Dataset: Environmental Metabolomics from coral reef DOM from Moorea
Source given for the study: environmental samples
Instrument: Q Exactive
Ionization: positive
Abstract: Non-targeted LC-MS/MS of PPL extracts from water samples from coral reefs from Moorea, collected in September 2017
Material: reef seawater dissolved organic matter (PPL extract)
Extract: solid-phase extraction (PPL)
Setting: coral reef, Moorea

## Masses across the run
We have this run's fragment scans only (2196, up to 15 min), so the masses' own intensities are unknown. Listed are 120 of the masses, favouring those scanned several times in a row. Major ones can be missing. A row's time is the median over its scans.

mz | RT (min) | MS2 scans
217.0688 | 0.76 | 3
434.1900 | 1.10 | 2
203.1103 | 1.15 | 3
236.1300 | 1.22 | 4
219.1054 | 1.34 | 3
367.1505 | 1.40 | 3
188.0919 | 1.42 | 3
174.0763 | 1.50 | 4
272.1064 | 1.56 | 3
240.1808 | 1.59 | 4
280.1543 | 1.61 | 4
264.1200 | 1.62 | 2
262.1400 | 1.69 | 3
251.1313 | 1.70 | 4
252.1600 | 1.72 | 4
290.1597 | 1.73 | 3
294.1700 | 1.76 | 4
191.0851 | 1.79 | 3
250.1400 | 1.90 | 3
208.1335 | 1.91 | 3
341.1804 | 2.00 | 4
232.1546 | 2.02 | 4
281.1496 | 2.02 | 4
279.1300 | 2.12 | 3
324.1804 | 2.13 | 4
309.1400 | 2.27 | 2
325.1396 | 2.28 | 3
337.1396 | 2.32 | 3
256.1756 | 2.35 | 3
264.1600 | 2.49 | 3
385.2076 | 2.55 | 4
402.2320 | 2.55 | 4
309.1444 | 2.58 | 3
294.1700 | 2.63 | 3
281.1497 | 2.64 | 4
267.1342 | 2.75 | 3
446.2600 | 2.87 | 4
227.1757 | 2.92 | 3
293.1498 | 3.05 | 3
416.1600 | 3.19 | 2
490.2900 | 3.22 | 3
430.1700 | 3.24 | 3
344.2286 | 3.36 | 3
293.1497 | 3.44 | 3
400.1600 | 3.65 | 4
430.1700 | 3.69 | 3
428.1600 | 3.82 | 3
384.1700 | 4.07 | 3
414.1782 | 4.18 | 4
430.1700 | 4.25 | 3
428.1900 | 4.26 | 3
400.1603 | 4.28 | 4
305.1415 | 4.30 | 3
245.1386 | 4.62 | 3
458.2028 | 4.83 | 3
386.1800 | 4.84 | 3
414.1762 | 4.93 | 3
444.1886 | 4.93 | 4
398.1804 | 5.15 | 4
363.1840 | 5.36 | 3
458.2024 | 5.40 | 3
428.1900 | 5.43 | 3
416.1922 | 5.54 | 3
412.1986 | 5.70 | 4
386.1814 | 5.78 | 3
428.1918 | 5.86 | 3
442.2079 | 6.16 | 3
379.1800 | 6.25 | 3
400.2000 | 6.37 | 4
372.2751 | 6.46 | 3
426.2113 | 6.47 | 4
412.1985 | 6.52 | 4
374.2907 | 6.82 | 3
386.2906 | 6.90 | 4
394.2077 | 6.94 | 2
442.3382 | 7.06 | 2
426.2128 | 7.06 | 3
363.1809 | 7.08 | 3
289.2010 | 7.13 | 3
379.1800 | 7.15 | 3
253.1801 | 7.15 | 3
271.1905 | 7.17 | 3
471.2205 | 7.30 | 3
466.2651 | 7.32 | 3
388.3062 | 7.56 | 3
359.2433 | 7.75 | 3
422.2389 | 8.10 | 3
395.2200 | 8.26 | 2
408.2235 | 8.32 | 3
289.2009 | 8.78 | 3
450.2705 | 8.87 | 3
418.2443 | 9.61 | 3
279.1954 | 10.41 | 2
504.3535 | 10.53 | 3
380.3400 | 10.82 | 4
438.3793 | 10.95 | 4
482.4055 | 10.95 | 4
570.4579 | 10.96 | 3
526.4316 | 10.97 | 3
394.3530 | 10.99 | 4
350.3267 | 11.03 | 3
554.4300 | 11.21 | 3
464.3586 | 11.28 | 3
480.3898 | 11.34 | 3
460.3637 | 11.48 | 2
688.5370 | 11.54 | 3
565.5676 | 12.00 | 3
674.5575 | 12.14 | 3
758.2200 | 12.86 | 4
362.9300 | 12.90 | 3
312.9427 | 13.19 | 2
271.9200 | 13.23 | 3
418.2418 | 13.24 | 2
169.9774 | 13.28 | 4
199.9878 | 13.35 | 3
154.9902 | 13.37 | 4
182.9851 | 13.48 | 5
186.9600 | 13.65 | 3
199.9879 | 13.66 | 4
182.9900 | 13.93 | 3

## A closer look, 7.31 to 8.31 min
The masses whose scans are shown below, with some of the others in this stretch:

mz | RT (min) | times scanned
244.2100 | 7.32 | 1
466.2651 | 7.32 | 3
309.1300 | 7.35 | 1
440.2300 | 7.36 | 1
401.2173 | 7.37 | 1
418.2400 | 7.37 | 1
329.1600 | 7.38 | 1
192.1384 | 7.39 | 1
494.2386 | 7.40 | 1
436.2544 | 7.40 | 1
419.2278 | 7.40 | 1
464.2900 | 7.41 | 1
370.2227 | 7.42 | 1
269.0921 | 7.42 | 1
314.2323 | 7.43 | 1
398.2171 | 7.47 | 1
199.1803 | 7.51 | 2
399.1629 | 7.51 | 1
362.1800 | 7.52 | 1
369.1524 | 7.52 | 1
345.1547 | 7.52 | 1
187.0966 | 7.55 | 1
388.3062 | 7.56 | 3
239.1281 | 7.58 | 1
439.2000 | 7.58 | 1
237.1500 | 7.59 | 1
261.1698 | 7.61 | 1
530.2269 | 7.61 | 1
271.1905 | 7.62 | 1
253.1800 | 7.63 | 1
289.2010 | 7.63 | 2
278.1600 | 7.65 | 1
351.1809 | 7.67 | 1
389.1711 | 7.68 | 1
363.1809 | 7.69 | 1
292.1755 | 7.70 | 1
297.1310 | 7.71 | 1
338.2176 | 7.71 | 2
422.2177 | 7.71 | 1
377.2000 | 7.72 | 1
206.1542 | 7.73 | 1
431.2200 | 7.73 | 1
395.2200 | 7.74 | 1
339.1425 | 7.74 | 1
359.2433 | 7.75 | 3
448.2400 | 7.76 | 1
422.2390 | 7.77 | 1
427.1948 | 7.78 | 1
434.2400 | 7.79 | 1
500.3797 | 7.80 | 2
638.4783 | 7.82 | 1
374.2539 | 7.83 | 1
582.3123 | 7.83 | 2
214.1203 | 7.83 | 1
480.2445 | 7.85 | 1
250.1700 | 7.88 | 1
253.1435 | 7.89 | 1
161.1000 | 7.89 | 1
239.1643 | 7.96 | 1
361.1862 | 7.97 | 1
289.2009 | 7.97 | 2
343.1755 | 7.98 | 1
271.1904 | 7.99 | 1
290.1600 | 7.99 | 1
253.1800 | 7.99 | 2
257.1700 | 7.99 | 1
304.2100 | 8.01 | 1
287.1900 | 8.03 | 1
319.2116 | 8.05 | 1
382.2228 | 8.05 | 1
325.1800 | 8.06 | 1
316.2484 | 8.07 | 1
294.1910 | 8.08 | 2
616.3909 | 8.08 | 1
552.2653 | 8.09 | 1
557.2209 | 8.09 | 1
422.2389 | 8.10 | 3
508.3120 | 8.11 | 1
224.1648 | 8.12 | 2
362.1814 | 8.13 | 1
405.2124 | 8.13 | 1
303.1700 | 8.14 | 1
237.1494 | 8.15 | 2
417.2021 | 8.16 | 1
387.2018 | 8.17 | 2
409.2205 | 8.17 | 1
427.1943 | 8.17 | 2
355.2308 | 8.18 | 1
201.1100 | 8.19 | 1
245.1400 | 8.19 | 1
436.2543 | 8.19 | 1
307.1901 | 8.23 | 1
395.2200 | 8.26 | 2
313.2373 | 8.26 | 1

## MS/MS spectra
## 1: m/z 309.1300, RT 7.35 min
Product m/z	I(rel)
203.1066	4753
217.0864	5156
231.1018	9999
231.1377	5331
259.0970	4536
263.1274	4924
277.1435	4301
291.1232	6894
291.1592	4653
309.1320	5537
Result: Best ion formula, uncertain: C14H22NaO6+. Another ion of the same compound would help confirm this. (p = 0.56).
Peak assignments: 203.1066 = C13H15O2+ | 217.0864 = C13H13O3+ | 231.1018 = C14H15O3+ | 309.1320 = C14H22NaO6+ precursor

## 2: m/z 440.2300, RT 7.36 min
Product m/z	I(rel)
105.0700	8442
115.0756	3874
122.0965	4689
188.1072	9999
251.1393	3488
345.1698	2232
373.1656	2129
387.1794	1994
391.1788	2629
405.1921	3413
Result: Best ion formula, uncertain: C23H30N5O4+. (p = 0.79).
Peak assignments: 105.0700 = C8H9+ | 115.0756 = C6H11O2+ | 122.0965 = C8H12N+ | 188.1072 = C12H14NO+ | 251.1393 = C13H19N2O3+ loss of C10H11N3O | 345.1698 = C18H23N3O4+• | 373.1656 = C22H21N4O2+ | 405.1921 = C23H25N4O3+ loss of H2O + NH3

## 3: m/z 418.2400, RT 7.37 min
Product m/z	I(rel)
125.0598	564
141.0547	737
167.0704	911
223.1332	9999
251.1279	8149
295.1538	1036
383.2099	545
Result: By mass alone: 167.0704 C9H11O3+, 141.0547 C7H9O3+, 125.0598 C7H9O2+. No confident formula. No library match.

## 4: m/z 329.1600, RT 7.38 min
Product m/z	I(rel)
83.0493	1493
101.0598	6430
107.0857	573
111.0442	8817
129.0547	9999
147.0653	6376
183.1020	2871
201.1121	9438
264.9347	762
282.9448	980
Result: Composition C16H25O7+; not identified further. (p = 0.99).
Peak assignments: 83.0493 = C5H7O+ | 101.0598 = C5H9O2+ | 107.0857 = C8H11+ | 111.0442 = C6H7O2+ | 129.0547 = C6H9O3+ | 147.0653 = C6H11O4+ loss of C10H14O3 | 183.1020 = C10H15O3+ loss of C6H10O4 | 201.1121 = C10H17O4+ loss of C6H8O3
Structure candidates for C16H26O8 [M+H-H2O]+, most likely first: 6-[4-(5-carboxypentanoyloxy)butoxy]-6-oxohexanoic acid, O=C(O)CCCCC(=O)OCCCCOC(=O)CCCCC(=O)O (0.16) | 6-[3-(5-carboxypentanoyloxy)butoxy]-6-oxohexanoic acid, CC(CCOC(=O)CCCCC(=O)O)OC(=O)CCCCC(=O)O (0.12) | CC(COC(=O)CCCCC(=O)O)COC(=O)CCCCC(=O)O (0.12) | none of these (0.60)

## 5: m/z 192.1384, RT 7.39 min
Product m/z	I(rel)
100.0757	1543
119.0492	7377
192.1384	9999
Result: Tentatively DEET, CCN(CC)C(=O)c1cccc(C)c1 (C12H17NO, [M+H]+). (p = 0.53). Likely class: Benzene and substituted derivatives.
Peak assignments: 100.0757 = C5H10NO+ loss of C7H8 | 119.0492 = C8H7O+ loss of C4H11N | 192.1384 = C12H18NO+ precursor
Structure candidates for C12H17NO [M+H]+, most likely first: DEET, CCN(CC)C(=O)c1cccc(C)c1 (0.53) | none of these (0.47)

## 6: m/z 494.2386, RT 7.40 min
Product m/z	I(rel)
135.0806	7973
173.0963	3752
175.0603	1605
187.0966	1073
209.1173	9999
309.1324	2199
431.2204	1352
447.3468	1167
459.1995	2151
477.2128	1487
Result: Likely formula C25H32O9 ([M+NH4]+, ion C25H36NO9+). (p = 0.96).
Peak assignments: 135.0806 = C9H11O+ | 173.0963 = C12H13O+ | 175.0603 = C7H11O5+ | 187.0966 = C9H15O4+ | 209.1173 = C12H17O3+ | 477.2128 = C25H33O9+ loss of NH3

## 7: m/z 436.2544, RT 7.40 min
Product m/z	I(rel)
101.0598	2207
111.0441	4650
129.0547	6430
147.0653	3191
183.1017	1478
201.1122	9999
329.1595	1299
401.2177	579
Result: Likely (AA-BD)2 linear, O=C(O)CCCCC(=O)OCCCCOC(=O)CCCCC(=O)OCCCCO (C20H34O9, [M+NH4]+). (p = 0.82).
Peak assignments: 101.0598 = C5H9O2+ (piece *CCCCC(=O)O) | 111.0441 = C6H7O2+ | 129.0547 = C6H9O3+ | 147.0653 = C6H11O4+ (piece *OC(=O)CCCCC(=O)O) | 183.1017 = C10H15O3+ | 201.1122 = C10H17O4+ | 401.2177 = C20H33O8+ loss of H2O + NH3
Structure candidates for C20H34O9 [M+NH4]+, most likely first: (AA-BD)2 linear, O=C(O)CCCCC(=O)OCCCCOC(=O)CCCCC(=O)OCCCCO (0.82) | none of these (0.18)

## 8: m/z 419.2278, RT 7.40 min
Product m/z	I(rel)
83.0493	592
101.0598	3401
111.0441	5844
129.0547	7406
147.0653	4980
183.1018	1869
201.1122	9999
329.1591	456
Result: Appears at about the same time as scan 7, and together they fit one molecule, C20H34O9, as [M+NH4]+ there and [M+H]+ here. Tentatively (AA-BD)2 linear, O=C(O)CCCCC(=O)OCCCCOC(=O)CCCCC(=O)OCCCCO (C20H34O9, [M+H]+). (p = 0.61). Likely class: Hydroxy acids and derivatives.
Peak assignments: 83.0493 = C5H7O+ | 101.0598 = C5H9O2+ | 111.0441 = C6H7O2+ | 129.0547 = C6H9O3+ | 147.0653 = C6H11O4+ | 183.1018 = C10H15O3+ | 201.1122 = C10H17O4+ | 329.1591 = C16H25O7+ loss of C4H10O2
Structure candidates for C20H34O9 [M+H]+, most likely first: (AA-BD)2 linear, O=C(O)CCCCC(=O)OCCCCOC(=O)CCCCC(=O)OCCCCO (0.61) | none of these (0.39)

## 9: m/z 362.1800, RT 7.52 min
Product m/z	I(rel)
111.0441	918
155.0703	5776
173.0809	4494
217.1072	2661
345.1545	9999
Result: Tentatively 1,4,11,14-tetraoxacycloicosane-5,10,15,20-tetrone, O=C1CCCCC(=O)OCCOC(=O)CCCCC(=O)OCCO1 (C16H24O8, [M+NH4]+). (p = 0.54). Likely class: Carboxylic acids and derivatives.
Peak assignments: 111.0441 = C6H7O2+ | 155.0703 = C8H11O3+ | 173.0809 = C8H13O4+ loss of C8H15NO4 | 217.1072 = C10H17O5+ loss of C6H11NO3 | 345.1545 = C16H25O8+ loss of NH3
Structure candidates for C16H24O8 [M+NH4]+, most likely first: 1,4,11,14-tetraoxacycloicosane-5,10,15,20-tetrone, O=C1CCCCC(=O)OCCOC(=O)CCCCC(=O)OCCO1 (0.54) | 1,6,11,16-tetraoxacycloicosane-2,5,12,15-tetrone, O=C1CCC(=O)OCCCCOC(=O)CCC(=O)OCCCCO1 (0.03) | none of these (0.43)

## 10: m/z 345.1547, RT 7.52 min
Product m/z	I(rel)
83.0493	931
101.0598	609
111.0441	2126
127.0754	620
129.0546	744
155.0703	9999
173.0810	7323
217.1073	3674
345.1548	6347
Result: Elutes with scan 9, and together they fit one molecule, C16H24O8, as [M+NH4]+ there and [M+H]+ here. That would make the ion C16H25O8+.
Peak assignments: 83.0493 = C5H7O+ | 101.0598 = C5H9O2+ | 111.0441 = C6H7O2+ | 127.0754 = C7H11O2+ | 129.0546 = C6H9O3+ | 155.0703 = C8H11O3+ loss of C8H14O5 | 173.0810 = C8H13O4+ loss of C8H12O4 | 217.1073 = C10H17O5+ loss of C6H8O3 | 345.1548 = C16H25O8+ precursor

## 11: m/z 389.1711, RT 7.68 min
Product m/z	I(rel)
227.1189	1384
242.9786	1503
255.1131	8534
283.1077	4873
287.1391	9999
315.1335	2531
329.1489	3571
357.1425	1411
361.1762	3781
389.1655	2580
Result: Likely formula C20H24N2O6 ([M+H]+, ion C20H25N2O6+). (p = 0.90).
Peak assignments: 227.1189 = C14H15N2O+ loss of C6H10O5 | 255.1131 = C15H15N2O2+ loss of C5H10O4 | 283.1077 = C16H15N2O3+ loss of C4H10O3 | 287.1391 = C16H19N2O3+ loss of C4H6O3 | 315.1335 = C17H19N2O4+ loss of C3H6O2 | 329.1489 = C18H21N2O4+ loss of C2H4O2 | 361.1762 = C19H25N2O5+ loss of CO

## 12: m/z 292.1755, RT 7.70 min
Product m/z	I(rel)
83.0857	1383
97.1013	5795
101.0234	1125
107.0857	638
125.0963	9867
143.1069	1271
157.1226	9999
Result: Composition C13H26NO6+; not identified further. (p = 1.00). Likely class: Fatty Acyls.
Peak assignments: 83.0857 = C6H11+ | 97.1013 = C7H13+ loss of C6H13NO6 | 101.0234 = C4H5O3+ loss of C9H21NO3 | 107.0857 = C8H11+ | 125.0963 = C8H13O+ loss of C5H13NO5 | 143.1069 = C8H15O2+ loss of C5H11NO4 | 157.1226 = C9H17O2+ loss of C4H9NO4

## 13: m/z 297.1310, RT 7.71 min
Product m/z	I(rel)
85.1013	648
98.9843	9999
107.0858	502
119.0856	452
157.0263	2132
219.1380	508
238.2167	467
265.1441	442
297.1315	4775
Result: Likely formula C13H22O6 ([M+Na]+, ion C13H22NaO6+). (p = 0.93). Likely class: Fatty Acyls. Another ion of the same compound would help confirm this.
Peak assignments: 85.1013 = C6H13+ | 107.0858 = C8H11+ loss of C5H11NaO6 | 119.0856 = C9H11+ | 297.1315 = C13H22NaO6+ precursor

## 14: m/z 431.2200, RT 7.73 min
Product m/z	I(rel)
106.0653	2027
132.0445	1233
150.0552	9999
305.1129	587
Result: Likely formula C23H30N2O6 ([M+H]+, ion C23H31N2O6+). (p = 0.90).
Peak assignments: 106.0653 = C7H8N+ | 132.0445 = C8H6NO+ | 150.0552 = C8H8NO2+ | 305.1129 = C15H17N2O5+ loss of C8H14O
Structure candidates for C23H30N2O6 [M+H]+, most likely first: O=C(Nc1ccc(Cc2ccc(NC(=O)OCCCCO)cc2)cc1)OCCCCO (0.11) | CC(C)(CO)OC(=O)Nc1ccc(Cc2ccc(NC(=O)OC(C)(C)CO)cc2)cc1 (in silico) (0.03) | none of these (0.86)

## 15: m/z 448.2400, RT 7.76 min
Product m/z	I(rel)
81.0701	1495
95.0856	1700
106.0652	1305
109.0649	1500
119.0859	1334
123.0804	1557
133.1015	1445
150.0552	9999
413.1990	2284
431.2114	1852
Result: By mass alone: 133.1015 C10H13+, 123.0804 C8H11O+, 119.0859 C9H11+, 109.0649 C7H9O+, 106.0652 C7H8N+, 95.0856 C7H11+, 81.0701 C6H9+. No confident formula. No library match.

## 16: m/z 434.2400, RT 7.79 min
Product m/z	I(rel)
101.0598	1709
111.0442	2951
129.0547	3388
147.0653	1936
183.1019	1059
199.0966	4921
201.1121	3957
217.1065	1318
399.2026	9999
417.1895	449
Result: Likely formula C20H32O9 ([M+NH4]+, ion C20H36NO9+). (p = 0.99).
Peak assignments: 101.0598 = C5H9O2+ | 111.0442 = C6H7O2+ | 129.0547 = C6H9O3+ | 147.0653 = C6H11O4+ | 183.1019 = C10H15O3+ | 199.0966 = C10H15O4+ | 201.1121 = C10H17O4+ | 217.1065 = C10H17O5+ | 399.2026 = C20H31O8+ loss of H2O + NH3

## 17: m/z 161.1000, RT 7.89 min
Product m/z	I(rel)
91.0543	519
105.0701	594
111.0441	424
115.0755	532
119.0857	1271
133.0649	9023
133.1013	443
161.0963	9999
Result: No confident formula. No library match.

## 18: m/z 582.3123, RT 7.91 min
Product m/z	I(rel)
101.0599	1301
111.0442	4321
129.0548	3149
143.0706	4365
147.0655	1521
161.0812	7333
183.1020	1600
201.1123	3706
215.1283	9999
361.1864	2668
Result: Likely formula C26H44O13 ([M+NH4]+, ion C26H48NO13+). (p = 0.99).
Peak assignments: 101.0599 = C5H9O2+ | 111.0442 = C6H7O2+ | 129.0548 = C6H9O3+ | 143.0706 = C7H11O3+ | 147.0655 = C6H11O4+ | 161.0812 = C7H13O4+ | 183.1020 = C10H15O3+ | 201.1123 = C10H17O4+ | 215.1283 = C11H19O4+ | 361.1864 = C17H29O8+

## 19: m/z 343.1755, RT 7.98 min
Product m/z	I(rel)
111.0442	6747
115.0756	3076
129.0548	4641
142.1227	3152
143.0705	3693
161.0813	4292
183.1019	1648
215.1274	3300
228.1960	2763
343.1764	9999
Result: Composition C17H27O7+; not identified further. (p = 0.99).
Peak assignments: 111.0442 = C6H7O2+ | 115.0756 = C6H11O2+ | 129.0548 = C6H9O3+ | 143.0705 = C7H11O3+ | 161.0813 = C7H13O4+ loss of C10H14O3 | 183.1019 = C10H15O3+ loss of C7H12O4 | 215.1274 = C11H19O4+ loss of C6H8O3 | 343.1764 = C17H27O7+ precursor

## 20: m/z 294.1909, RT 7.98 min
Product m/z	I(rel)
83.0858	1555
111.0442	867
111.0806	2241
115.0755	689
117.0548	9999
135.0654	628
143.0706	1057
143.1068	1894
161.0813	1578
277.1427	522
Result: Likely formula C13H24O6 ([M+NH4]+, ion C13H28NO6+). (p = 0.84).
Peak assignments: 83.0858 = C6H11+ | 111.0442 = C6H7O2+ | 111.0806 = C7H11O+ | 115.0755 = C6H11O2+ loss of C7H17NO4 | 117.0548 = C5H9O3+ loss of C8H19NO3 | 135.0654 = C5H11O4+ loss of C8H17NO2 | 143.0706 = C7H11O3+ | 143.1068 = C8H15O2+ loss of C5H13NO4 | 161.0813 = C7H13O4+ loss of C6H15NO2

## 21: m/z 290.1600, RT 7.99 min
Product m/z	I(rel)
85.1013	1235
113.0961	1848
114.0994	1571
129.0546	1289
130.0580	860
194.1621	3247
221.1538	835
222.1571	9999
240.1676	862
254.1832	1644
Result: Best ion formula, uncertain: C13H24NO6+. This scan alone may not settle the call. Much of the strong signal is not assigned to this ion.

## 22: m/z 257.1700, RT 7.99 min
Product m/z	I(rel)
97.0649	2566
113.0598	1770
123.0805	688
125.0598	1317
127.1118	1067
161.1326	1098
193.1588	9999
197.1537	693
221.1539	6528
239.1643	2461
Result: By mass alone: 127.1118 C8H15O+, 123.0805 C8H11O+, 97.0649 C6H9O+. No confident formula. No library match.

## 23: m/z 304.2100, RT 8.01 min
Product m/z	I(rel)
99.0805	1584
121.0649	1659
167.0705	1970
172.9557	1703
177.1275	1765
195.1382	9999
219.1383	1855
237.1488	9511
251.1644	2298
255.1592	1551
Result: By mass alone: 99.0805 C6H11O+. No confident formula. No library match.

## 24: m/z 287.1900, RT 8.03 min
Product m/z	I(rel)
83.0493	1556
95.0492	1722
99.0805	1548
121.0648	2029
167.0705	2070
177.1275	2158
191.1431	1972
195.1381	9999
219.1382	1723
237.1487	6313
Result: By mass alone: 99.0805 C6H11O+, 95.0492 C6H7O+, 83.0493 C5H7O+. No confident formula. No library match.

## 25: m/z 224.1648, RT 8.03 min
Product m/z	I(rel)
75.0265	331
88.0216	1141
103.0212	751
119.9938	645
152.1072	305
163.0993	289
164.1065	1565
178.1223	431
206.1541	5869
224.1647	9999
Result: Likely formula C13H21NO2 ([M+H]+, ion C13H22NO2+). (p = 0.83).
Peak assignments: 152.1072 = C9H14NO+ loss of C4H8O | 164.1065 = C10H14NO+ loss of C3H8O | 178.1223 = C11H16NO+ loss of C2H6O | 206.1541 = C13H20NO+ loss of H2O | 224.1647 = C13H22NO2+ precursor

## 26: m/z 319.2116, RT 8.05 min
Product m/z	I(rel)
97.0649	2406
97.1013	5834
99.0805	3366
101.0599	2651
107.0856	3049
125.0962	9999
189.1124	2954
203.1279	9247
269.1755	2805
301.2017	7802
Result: Likely formula C16H30O6 ([M+H]+, ion C16H31O6+). (p = 0.99).
Peak assignments: 97.0649 = C6H9O+ | 97.1013 = C7H13+ | 99.0805 = C6H11O+ | 101.0599 = C5H9O2+ | 107.0856 = C8H11+ | 125.0962 = C8H13O+ loss of C8H18O5 | 189.1124 = C9H17O4+ loss of C7H14O2 | 203.1279 = C10H19O4+ loss of C6H12O2 | 269.1755 = C15H25O4+ | 301.2017 = C16H29O5+ loss of H2O

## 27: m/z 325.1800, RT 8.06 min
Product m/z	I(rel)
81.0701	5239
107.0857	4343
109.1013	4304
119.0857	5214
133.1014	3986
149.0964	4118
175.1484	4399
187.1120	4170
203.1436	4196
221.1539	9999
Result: Composition C21H25O3+; not identified further. (p = 0.91).
Peak assignments: 81.0701 = C6H9+ | 107.0857 = C8H11+ | 109.1013 = C8H13+ | 119.0857 = C9H11+ | 133.1014 = C10H13+ loss of C11H12O3 | 149.0964 = C10H13O+ loss of C11H12O2 | 175.1484 = C13H19+ loss of C8H6O3 | 187.1120 = C13H15O+ loss of C8H10O2 | 203.1436 = C14H19O+ loss of C7H6O2 | 221.1539 = C14H21O2+ loss of C7H4O

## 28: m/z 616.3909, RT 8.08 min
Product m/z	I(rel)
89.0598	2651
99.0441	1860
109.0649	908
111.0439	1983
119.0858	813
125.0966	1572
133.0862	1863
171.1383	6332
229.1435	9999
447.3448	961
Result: Best ion formula, uncertain: C28H58NO13+. The call may need more than this one scan. (p = 0.62).
Peak assignments: 89.0598 = C4H9O2+ | 99.0441 = C5H7O2+ | 109.0649 = C7H9O+ | 111.0439 = C6H7O2+ | 119.0858 = C9H11+ | 125.0966 = C8H13O+ | 133.0862 = C6H13O3+ | 171.1383 = C10H19O2+ | 229.1435 = C12H21O4+

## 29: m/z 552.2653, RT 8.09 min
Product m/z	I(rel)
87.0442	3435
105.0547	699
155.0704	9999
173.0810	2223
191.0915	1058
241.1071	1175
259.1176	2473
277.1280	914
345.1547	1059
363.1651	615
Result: Likely CC(O)CC(=O)OC(C)CC(=O)OC(C)CC(=O)OC(C)CC(=O)OC(C)CC(=O)OC(C)CC(=O)O (C24H38O13, [M+NH4]+). (p = 0.76).
Peak assignments: 87.0442 = C4H7O2+ | 105.0547 = C4H9O3+ | 155.0704 = C8H11O3+ | 173.0810 = C8H13O4+ | 191.0915 = C8H15O5+ | 241.1071 = C12H17O5+ | 259.1176 = C12H19O6+ | 277.1280 = C12H21O7+ | 345.1547 = C16H25O8+ | 363.1651 = C16H27O9+ loss of C8H15NO4
Structure candidates for C24H38O13 [M+NH4]+, most likely first: CC(O)CC(=O)OC(C)CC(=O)OC(C)CC(=O)OC(C)CC(=O)OC(C)CC(=O)OC(C)CC(=O)O (0.76) | none of these (0.24)

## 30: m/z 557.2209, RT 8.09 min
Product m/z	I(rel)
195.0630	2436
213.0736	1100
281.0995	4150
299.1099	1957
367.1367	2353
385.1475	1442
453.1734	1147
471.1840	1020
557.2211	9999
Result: Appears at about the same time as scan 29, and together they fit one molecule, C24H38O13, as [M+NH4]+ there and [M+Na]+ here. Likely CC(O)CC(=O)OC(C)CC(=O)OC(C)CC(=O)OC(C)CC(=O)OC(C)CC(=O)OC(C)CC(=O)O (C24H38O13, [M+Na]+). (p = 0.79). Likely class: Carboxylic acids and derivatives.
Peak assignments: 195.0630 = C8H12NaO4+ | 213.0736 = C8H14NaO5+ | 281.0995 = C12H18NaO6+ | 299.1099 = C12H20NaO7+ | 367.1367 = C16H24NaO8+ loss of C8H14O5 | 385.1475 = C16H26NaO9+ loss of C8H12O4 | 453.1734 = C20H30NaO10+ loss of C4H8O3 | 471.1840 = C20H32NaO11+ loss of C4H6O2 | 557.2211 = C24H38NaO13+ precursor
Structure candidates for C24H38O13 [M+Na]+, most likely first: CC(O)CC(=O)OC(C)CC(=O)OC(C)CC(=O)OC(C)CC(=O)OC(C)CC(=O)OC(C)CC(=O)O (0.79) | none of these (0.21)

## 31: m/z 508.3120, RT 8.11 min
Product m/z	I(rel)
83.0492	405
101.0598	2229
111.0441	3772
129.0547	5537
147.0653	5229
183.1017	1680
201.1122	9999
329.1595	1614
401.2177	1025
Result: Likely O=C(CCCCC(=O)OCCCCOC(=O)CCCCC(=O)OCCCCO)OCCCCO (C24H42O10, [M+NH4]+). (p = 0.78).
Peak assignments: 83.0492 = C5H7O+ | 101.0598 = C5H9O2+ | 111.0441 = C6H7O2+ | 129.0547 = C6H9O3+ | 147.0653 = C6H11O4+ | 183.1017 = C10H15O3+ | 201.1122 = C10H17O4+ (piece *C(=O)CCCCC(=O)OCCCCO)
Structure candidates for C24H42O10 [M+NH4]+, most likely first: O=C(CCCCC(=O)OCCCCOC(=O)CCCCC(=O)OCCCCO)OCCCCO (0.78) | none of these (0.22)

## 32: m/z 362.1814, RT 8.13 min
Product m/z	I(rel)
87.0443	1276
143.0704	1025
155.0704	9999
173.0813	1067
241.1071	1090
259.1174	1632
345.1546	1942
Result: Tentatively CC1CC(=O)OC(C)CC(=O)OC(C)CC(=O)OC(C)CC(=O)O1 (C16H24O8, [M+NH4]+). (p = 0.53).
Peak assignments: 87.0443 = C4H7O2+ | 143.0704 = C7H11O3+ | 155.0704 = C8H11O3+ | 173.0813 = C8H13O4+ loss of C8H15NO4 | 241.1071 = C12H17O5+ loss of C4H11NO3 | 259.1174 = C12H19O6+ loss of C4H9NO2 | 345.1546 = C16H25O8+ loss of NH3
Structure candidates for C16H24O8 [M+NH4]+, most likely first: CC1CC(=O)OC(C)CC(=O)OC(C)CC(=O)OC(C)CC(=O)O1 (0.53) | none of these (0.47)

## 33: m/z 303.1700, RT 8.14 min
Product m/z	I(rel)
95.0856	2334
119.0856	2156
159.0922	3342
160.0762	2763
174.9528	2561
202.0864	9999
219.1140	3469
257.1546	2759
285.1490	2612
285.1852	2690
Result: Tentatively methyl (2R)-3-(1H-indol-3-yl)-2-(pentanoylamino)propanoate, CCCCC(=O)NC(Cc1c[nH]c2ccccc12)C(=O)OC or a related isomer (C17H22N2O3, [M+H]+). (p = 0.50). Likely class: Carboxylic acids and derivatives. This scan alone may not settle the call.
Peak assignments: 95.0856 = C7H11+ | 119.0856 = C9H11+ loss of C8H12N2O3 | 159.0922 = C10H11N2+ loss of C7H12O3 | 160.0762 = C10H10NO+ loss of C7H13NO2 | 202.0864 = C12H12NO2+ loss of C5H11NO | 219.1140 = C12H15N2O2+ loss of C5H8O
Structure candidates for C17H22N2O3 [M+H]+, most likely first: methyl (2R)-3-(1H-indol-3-yl)-2-(pentanoylamino)propanoate, CCCCC(=O)NC(Cc1c[nH]c2ccccc12)C(=O)OC (0.10) | COC(=O)C(Cc1c[nH]c2ccccc12)NC(=O)CC(C)C (0.06) | none of these (0.84)

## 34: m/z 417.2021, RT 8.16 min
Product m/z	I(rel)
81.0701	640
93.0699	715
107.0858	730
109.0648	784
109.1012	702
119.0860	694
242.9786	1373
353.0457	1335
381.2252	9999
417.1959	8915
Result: Precursor loses HCl to 381.2252. By mass alone: 119.0860 C9H11+, 109.1012 C8H13+, 109.0648 C7H9O+, 107.0858 C8H11+, 93.0699 C7H9+, 81.0701 C6H9+. No confident formula. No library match.

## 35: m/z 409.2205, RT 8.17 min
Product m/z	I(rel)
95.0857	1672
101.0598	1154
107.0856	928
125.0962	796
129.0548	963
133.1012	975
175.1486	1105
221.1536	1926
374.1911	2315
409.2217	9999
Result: Best ion formula, uncertain: C20H34NaO7+. Another ion of the same compound would help confirm this. (p = 0.85).
Peak assignments: 95.0857 = C7H11+ | 101.0598 = C5H9O2+ | 107.0856 = C8H11+ | 125.0962 = C8H13O+ | 129.0548 = C6H9O3+ | 133.1012 = C10H13+ | 175.1486 = C13H19+ | 221.1536 = C14H21O2+ loss of C6H13NaO5 | 409.2217 = C20H34NaO7+ precursor

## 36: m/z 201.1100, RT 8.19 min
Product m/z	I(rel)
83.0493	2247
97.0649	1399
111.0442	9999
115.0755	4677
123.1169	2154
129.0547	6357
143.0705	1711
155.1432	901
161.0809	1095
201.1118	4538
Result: Likely formula C10H16O4 ([M+H]+, ion C10H17O4+). (p = 0.80).
Peak assignments: 83.0493 = C5H7O+ loss of C5H10O3 | 97.0649 = C6H9O+ loss of C4H8O3 | 111.0442 = C6H7O2+ loss of C4H10O2 | 115.0755 = C6H11O2+ loss of C4H6O2 | 123.1169 = C9H15+ loss of CH2O4 | 129.0547 = C6H9O3+ loss of C4H8O | 143.0705 = C7H11O3+ loss of C3H6O | 161.0809 = C7H13O4+ loss of C3H4 | 201.1118 = C10H17O4+ precursor

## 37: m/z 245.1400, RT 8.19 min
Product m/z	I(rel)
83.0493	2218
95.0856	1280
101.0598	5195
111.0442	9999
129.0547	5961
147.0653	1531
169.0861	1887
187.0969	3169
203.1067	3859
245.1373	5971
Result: By mass alone: 147.0653 C6H11O4+, 129.0547 C6H9O3+, 111.0442 C6H7O2+, 101.0598 C5H9O2+, 95.0856 C7H11+, 83.0493 C5H7O+. No confident formula. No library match.

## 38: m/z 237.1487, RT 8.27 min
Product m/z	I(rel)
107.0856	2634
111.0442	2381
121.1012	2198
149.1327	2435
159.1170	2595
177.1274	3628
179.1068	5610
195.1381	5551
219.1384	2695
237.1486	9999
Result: Level 3: related to the [M+H-2H2O]+ ion of Dihydroartemisinin, CC1CCC2C(C)C(O)OC3OC4(C)CCC1C32OO4, with -C (-12.0000 Da). (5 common, 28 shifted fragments) Ion formula C14H21O3+. The link is tentative.
Peak assignments: 107.0856 = C8H11+ loss of C6H10O3 | 121.1012 = C9H13+ loss of C5H8O3 | 149.1327 = C11H17+ loss of C3H4O3 | 159.1170 = C12H15+ loss of C2H6O3 | 177.1274 = C12H17O+ loss of C2H4O2 | 179.1068 = C11H15O2+ loss of C3H6O | 219.1384 = C14H19O2+ loss of H2O | 237.1486 = C14H21O3+ precursor

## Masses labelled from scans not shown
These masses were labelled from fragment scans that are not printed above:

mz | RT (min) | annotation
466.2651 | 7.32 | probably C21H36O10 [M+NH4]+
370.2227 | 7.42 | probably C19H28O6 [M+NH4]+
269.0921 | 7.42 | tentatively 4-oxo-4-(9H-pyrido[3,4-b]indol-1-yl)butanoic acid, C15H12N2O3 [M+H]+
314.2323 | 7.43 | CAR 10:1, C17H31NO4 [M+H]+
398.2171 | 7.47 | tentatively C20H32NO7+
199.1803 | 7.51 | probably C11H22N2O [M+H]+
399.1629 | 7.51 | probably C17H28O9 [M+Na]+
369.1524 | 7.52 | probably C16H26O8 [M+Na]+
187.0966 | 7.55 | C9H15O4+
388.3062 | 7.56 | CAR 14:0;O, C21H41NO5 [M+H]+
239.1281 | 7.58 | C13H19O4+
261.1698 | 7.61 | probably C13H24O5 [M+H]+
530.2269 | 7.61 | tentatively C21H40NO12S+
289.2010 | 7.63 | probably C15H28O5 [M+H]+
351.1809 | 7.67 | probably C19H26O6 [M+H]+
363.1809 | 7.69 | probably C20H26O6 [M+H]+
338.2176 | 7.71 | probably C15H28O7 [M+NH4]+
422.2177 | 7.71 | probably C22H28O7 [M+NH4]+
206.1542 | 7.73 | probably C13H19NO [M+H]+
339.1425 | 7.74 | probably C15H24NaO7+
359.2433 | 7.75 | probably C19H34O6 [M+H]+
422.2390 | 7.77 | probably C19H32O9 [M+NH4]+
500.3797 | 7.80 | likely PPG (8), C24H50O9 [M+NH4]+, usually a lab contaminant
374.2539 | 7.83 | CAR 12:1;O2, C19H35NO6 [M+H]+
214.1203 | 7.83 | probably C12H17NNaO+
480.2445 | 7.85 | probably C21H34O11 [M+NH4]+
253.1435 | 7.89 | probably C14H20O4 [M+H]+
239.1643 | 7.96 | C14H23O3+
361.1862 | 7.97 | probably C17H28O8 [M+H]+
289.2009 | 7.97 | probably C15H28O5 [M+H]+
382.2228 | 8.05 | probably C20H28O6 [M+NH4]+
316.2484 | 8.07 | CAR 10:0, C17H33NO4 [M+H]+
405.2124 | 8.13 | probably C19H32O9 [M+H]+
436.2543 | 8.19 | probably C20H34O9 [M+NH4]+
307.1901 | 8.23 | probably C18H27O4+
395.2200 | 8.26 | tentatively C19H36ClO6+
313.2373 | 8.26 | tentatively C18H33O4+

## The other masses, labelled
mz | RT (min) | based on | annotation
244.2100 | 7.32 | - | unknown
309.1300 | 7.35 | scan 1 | tentatively C14H22NaO6+
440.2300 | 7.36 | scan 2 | tentatively C23H30N5O4+
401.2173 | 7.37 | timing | probably [M+H-H2O]+ of the molecule that gives 436.2544 (likely (AA-BD)2 linear), usually a lab contaminant
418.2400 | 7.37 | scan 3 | unknown
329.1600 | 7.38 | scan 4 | C16H25O7+
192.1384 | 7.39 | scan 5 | tentatively DEET, C12H17NO [M+H]+
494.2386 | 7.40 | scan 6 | probably C25H32O9 [M+NH4]+
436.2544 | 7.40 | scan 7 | likely (AA-BD)2 linear, C20H34O9 [M+NH4]+, usually a lab contaminant
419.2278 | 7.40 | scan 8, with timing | probably [M+H]+ of the molecule that gives 436.2544 (likely (AA-BD)2 linear), usually a lab contaminant
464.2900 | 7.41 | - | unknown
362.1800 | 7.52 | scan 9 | tentatively 1,4,11,14-tetraoxacycloicosane-5,10,15,20-tetrone, C16H24O8 [M+NH4]+, usually a lab contaminant
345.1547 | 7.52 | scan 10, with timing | probably [M+H]+ of the molecule that gives 362.1800 (C16H24O8), usually a lab contaminant
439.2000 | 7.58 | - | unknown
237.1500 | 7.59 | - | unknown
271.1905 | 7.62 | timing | probably [M+H-H2O]+ of the molecule that gives 289.2010 (C15H28O5)
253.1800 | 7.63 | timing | probably [M+H-2H2O]+ of the molecule that gives 289.2010 (C15H28O5)
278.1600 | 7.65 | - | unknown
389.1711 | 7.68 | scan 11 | probably C20H24N2O6 [M+H]+
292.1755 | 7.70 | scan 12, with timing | probably [M+NH4]+ of the molecule that gives 297.1310 (C13H22O6)
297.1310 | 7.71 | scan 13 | probably C13H22O6 [M+Na]+
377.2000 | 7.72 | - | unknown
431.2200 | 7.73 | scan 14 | probably C23H30N2O6 [M+H]+
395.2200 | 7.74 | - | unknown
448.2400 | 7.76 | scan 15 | unknown
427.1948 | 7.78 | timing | probably [M+Na]+ of the molecule that gives 422.2390 (C19H32O9)
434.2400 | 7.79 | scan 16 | probably C20H32O9 [M+NH4]+
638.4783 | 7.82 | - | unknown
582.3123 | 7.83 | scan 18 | probably C26H44O13 [M+NH4]+
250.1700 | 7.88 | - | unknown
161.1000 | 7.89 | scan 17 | unknown
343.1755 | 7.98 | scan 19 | C17H27O7+
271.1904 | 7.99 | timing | probably [M+H-H2O]+ of the molecule that gives 289.2009 (C15H28O5)
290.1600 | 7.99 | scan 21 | tentatively C13H24NO6+ (the spectrum may be mixed)
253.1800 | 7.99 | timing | probably [M+H-2H2O]+ of the molecule that gives 289.2009 (C15H28O5)
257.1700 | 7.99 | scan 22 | unknown
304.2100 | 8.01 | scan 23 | unknown
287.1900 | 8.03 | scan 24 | unknown
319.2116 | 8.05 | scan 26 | probably C16H30O6 [M+H]+
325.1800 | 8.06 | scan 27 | C21H25O3+
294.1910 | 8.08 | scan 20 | probably C13H24O6 [M+NH4]+
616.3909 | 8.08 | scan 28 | tentatively C28H58NO13+
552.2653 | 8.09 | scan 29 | likely CC(O)CC(=O)OC(C)CC(=O)OC(C)CC(=O)OC(C)CC(=O)OC(C)CC(=O)OC(C)CC(=O)O, C24H38O13 [M+NH4]+, usually a lab contaminant
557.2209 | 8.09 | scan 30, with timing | probably [M+Na]+ of the molecule that gives 552.2653 (C24H38O13), usually a lab contaminant
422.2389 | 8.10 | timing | probably [M+NH4]+ of the molecule that gives 405.2124 (C19H32O9)
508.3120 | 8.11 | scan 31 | likely O=C(CCCCC(=O)OCCCCOC(=O)CCCCC(=O)OCCCCO)OCCCCO, C24H42O10 [M+NH4]+, usually a lab contaminant
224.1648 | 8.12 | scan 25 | probably C13H21NO2 [M+H]+
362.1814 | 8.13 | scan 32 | tentatively CC1CC(=O)OC(C)CC(=O)OC(C)CC(=O)OC(C)CC(=O)O1, C16H24O8 [M+NH4]+
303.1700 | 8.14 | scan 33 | tentatively methyl (2R)-3-(1H-indol-3-yl)-2-(pentanoylamino)propanoate or an isomer, C17H22N2O3 [M+H]+
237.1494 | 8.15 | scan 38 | C14H21O3+
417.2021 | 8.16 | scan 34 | unknown
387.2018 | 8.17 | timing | probably [M+H-H2O]+ of the molecule that gives 405.2124 (C19H32O9)
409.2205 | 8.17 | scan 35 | tentatively C20H34NaO7+
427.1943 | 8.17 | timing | probably [M+Na]+ of the molecule that gives 405.2124 (C19H32O9)
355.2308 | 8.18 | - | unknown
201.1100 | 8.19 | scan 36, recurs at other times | probably C10H16O4 [M+H]+ (perhaps background, or a peak's tail)
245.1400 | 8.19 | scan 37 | unknown

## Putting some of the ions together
- At 7.40 min, 3 masses probably come from one molecule, likely (AA-BD)2 linear (C20H34O9), usually a lab contaminant: 436.2544 [M+NH4]+, 419.2278 [M+H]+ and 401.2173 [M+H-H2O]+.
- At 7.52 min, 2 masses probably come from one molecule, tentatively 1,4,11,14-tetraoxacycloicosane-5,10,15,20-tetrone (C16H24O8), usually a lab contaminant: 362.1800 [M+NH4]+ and 345.1547 [M+H]+.
- At 7.63 min, 3 masses probably come from one molecule, C15H28O5: 289.2010 [M+H]+, 271.1905 [M+H-H2O]+ and 253.1800 [M+H-2H2O]+.
- At 7.71 min, 2 masses probably come from one molecule, C13H22O6: 297.1310 [M+Na]+ and 292.1755 [M+NH4]+.
- At 7.77 min, 2 masses probably come from one molecule, C19H32O9: 422.2390 [M+NH4]+ and 427.1948 [M+Na]+.
- At 7.97 min, 3 masses probably come from one molecule, C15H28O5: 289.2009 [M+H]+, 271.1904 [M+H-H2O]+ and 253.1800 [M+H-2H2O]+.
- At 8.09 min, 2 masses probably come from one molecule, likely CC(O)CC(=O)OC(C)CC(=O)OC(C)CC(=O)OC(C)CC(=O)OC(C)CC(=O)OC(C)CC(=O)O (C24H38O13), usually a lab contaminant: 552.2653 [M+NH4]+ and 557.2209 [M+Na]+.
- At 8.13 min, 4 masses probably come from one molecule, C19H32O9: 405.2124 [M+H]+, 427.1943 [M+Na]+, 422.2389 [M+NH4]+ and 387.2018 [M+H-H2O]+.